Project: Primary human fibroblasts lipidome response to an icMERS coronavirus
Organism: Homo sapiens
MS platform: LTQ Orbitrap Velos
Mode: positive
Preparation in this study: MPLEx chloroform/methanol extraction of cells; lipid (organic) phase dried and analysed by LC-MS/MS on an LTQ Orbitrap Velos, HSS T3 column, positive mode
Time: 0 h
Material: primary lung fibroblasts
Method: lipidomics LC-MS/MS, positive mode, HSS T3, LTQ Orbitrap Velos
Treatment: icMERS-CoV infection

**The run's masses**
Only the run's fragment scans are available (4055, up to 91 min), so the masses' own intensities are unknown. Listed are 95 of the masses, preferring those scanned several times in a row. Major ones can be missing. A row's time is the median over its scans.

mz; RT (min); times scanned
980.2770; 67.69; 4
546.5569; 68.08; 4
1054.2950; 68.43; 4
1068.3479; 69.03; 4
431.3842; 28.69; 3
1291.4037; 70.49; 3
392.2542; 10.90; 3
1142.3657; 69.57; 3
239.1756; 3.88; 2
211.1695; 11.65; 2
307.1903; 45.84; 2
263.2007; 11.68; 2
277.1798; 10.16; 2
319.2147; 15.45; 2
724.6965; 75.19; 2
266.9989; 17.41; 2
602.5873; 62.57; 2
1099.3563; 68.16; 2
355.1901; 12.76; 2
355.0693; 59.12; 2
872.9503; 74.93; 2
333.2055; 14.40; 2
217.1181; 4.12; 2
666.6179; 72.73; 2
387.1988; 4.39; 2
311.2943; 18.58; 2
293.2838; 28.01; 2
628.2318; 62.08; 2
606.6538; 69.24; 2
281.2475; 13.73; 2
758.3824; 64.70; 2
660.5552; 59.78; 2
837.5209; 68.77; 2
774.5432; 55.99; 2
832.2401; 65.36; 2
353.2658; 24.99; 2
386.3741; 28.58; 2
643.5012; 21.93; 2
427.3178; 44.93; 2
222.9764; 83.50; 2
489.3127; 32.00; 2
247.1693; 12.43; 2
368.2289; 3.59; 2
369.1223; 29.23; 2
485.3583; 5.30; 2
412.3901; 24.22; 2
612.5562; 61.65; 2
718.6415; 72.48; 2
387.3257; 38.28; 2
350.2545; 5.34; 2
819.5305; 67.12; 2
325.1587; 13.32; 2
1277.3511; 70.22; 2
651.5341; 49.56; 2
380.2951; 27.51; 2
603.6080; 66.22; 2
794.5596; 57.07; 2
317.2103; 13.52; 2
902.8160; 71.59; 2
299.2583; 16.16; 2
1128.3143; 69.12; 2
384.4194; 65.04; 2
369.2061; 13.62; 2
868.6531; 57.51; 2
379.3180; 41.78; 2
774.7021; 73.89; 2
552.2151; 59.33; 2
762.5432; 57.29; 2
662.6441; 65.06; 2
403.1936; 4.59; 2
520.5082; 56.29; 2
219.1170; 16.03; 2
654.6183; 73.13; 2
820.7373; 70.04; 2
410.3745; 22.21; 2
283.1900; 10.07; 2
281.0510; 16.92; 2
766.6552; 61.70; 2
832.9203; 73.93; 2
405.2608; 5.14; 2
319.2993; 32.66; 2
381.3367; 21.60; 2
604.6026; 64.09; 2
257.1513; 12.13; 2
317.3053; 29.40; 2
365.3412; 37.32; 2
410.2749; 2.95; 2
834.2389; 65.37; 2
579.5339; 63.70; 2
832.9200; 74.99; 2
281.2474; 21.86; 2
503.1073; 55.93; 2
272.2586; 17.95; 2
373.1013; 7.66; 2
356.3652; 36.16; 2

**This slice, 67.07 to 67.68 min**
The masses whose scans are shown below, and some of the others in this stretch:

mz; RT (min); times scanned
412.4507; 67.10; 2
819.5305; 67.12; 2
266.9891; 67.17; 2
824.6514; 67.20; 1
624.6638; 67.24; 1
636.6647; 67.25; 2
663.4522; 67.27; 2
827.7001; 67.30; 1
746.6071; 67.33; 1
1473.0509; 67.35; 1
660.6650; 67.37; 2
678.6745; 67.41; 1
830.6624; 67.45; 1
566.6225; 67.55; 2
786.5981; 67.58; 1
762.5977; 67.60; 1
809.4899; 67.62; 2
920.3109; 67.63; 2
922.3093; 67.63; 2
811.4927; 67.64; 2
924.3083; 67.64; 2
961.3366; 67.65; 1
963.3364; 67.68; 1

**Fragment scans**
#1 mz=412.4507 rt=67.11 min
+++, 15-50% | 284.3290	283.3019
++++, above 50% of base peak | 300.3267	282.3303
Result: Composition C27H58NO+; not identified further. This scan alone may not settle the call.

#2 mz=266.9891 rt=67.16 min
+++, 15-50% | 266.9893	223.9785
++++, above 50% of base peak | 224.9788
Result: Likely inorganic or metal-containing ion.

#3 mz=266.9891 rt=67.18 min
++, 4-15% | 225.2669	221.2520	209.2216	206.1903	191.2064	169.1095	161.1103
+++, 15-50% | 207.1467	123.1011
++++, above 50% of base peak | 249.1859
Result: Likely inorganic or metal-containing ion. This scan alone may not settle the call.

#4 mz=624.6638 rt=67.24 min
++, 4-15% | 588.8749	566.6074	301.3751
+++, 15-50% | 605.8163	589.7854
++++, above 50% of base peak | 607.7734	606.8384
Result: Likely inorganic or metal-containing ion.

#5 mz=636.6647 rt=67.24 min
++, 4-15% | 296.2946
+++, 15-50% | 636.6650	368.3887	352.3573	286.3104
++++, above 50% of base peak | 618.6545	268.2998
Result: Assigned ions: 618.6545 C42H84NO+, 368.3887 C24H50NO+, 286.3104 C18H40NO+, 268.2998 C18H38N+. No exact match. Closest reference: Cer 42:0;O2 ([M+H]+ 652.6602), shifted by -15.9949 (-O). Ion C42H86NO2+, neutral C42H85NO2. The scaffold is a hypothesis.

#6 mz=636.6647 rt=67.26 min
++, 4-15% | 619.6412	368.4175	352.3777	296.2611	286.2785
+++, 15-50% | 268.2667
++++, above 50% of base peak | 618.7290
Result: Composition C42H86NO2+; not identified further. This scan alone may not settle the call. Much of the strong signal is not assigned to this ion.

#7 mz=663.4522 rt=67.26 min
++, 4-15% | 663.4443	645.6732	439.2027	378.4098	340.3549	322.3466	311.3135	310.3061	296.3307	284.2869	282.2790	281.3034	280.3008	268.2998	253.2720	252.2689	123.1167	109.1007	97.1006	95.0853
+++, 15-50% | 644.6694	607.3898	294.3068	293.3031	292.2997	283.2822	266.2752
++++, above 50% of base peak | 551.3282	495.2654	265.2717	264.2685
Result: Neutral losses: C4H8 to 607.3898. Peaks explained: 607.3898 C38H56O4P+, 551.3282 C34H48O4P+, 495.2654 C30H40O4P+, 439.2027 C26H32O4P+, 97.1006 C7H13+, 95.0853 C7H11+. Likely formula C42H63O4P ([M+H]+, ion C42H64O4P+). Much of the strong signal is not assigned to this ion.

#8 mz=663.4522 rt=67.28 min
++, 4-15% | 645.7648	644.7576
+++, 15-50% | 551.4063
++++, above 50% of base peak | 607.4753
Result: Composition C42H64O4P+; not identified further. This scan alone may not settle the call.

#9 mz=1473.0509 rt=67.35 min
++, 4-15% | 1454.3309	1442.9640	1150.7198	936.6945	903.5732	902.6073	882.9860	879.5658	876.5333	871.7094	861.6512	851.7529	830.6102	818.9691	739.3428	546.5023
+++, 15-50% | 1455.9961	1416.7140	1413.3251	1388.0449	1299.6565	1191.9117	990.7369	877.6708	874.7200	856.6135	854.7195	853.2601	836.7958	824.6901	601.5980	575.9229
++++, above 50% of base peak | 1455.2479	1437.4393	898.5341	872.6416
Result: Tentative composition C81H152NO17P2+. Much of the strong signal is not assigned to this ion.

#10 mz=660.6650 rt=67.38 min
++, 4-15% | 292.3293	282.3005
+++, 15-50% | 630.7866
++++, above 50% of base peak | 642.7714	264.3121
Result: Composition C44H86NO2+; not identified further. This scan alone may not settle the call. Much of the strong signal is not assigned to this ion.

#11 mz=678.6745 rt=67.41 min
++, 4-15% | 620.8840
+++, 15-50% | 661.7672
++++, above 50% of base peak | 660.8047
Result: Tentative composition C44H88NO3+. This scan alone may not settle the call. Much of the strong signal is not assigned to this ion.

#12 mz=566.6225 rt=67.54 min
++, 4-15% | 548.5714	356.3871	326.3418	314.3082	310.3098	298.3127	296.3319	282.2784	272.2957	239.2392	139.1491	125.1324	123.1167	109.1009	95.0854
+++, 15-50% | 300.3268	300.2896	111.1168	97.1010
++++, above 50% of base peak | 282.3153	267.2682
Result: Tentative composition C38H80NO+. This scan alone may not settle the call.

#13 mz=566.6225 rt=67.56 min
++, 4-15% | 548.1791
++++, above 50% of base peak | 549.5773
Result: Tentative composition C38H80NO+. This scan alone may not settle the call. Much of the strong signal is not assigned to this ion.

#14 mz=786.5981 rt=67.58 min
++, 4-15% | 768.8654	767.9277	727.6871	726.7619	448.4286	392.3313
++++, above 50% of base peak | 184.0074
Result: Tentative composition C44H85NO8P+. This scan alone may not settle the call.

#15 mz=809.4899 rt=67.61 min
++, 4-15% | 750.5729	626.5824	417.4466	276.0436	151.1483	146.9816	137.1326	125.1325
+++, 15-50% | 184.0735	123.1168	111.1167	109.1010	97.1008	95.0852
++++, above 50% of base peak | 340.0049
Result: Low-mass fragments fit 123.1168 C9H15+, 111.1167 C8H15+, 109.1010 C8H13+, 97.1008 C7H13+, 95.0852 C7H11+. No confident formula. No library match.

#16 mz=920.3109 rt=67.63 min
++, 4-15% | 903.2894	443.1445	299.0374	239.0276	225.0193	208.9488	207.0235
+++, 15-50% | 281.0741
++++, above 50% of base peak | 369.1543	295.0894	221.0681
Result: Likely siloxane background ion. This scan alone may not settle the call.

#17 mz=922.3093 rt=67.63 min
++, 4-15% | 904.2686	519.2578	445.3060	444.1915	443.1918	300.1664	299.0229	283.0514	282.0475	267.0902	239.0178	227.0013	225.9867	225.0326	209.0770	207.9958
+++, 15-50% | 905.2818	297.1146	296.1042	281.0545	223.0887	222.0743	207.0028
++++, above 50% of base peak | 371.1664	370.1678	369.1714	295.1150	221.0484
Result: Likely siloxane background ion. This scan alone may not settle the call.

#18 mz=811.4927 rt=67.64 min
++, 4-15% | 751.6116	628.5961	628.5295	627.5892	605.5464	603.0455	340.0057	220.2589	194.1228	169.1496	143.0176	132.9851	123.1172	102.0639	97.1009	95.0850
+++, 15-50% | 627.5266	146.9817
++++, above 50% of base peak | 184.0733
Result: Low-mass fragments fit 123.1172 C9H15+, 97.1009 C7H13+, 95.0850 C7H11+. No confident formula. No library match.

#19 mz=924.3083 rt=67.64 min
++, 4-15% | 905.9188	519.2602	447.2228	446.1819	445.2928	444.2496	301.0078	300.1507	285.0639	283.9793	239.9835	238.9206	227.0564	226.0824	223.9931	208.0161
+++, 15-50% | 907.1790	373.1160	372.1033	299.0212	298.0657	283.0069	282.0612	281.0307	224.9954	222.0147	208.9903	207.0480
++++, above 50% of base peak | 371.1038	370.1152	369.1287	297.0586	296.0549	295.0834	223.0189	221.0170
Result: Likely siloxane background ion. This scan alone may not settle the call.

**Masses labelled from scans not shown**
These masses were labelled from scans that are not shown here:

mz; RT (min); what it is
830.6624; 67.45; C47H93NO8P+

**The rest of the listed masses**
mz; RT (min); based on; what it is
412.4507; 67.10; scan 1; probably C27H58NO+
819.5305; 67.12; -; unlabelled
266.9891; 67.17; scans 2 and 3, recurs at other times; probably an inorganic or metal-containing ion (perhaps background, or a peak's tail)
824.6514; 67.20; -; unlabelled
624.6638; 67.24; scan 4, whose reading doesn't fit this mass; unlabelled
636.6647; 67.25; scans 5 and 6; probably C42H85NO2 [M+H]+
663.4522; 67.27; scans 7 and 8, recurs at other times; probably C42H63O4P [M+H]+ (the spectrum may be mixed) (perhaps background, or a peak's tail)
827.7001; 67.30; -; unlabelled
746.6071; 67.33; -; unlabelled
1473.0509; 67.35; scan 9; tentatively C81H152NO17P2+ (the spectrum may be mixed)
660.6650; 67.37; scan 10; probably C44H86NO2+ (the spectrum may be mixed)
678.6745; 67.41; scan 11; tentatively C44H88NO3+ (the spectrum may be mixed)
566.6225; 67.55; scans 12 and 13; tentatively C38H80NO+
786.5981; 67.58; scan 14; tentatively C44H85NO8P+
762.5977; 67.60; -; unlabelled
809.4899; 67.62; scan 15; unlabelled
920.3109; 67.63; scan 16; probably a siloxane background ion
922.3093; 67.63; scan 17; probably a siloxane background ion
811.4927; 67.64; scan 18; unlabelled
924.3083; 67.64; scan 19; probably a siloxane background ion
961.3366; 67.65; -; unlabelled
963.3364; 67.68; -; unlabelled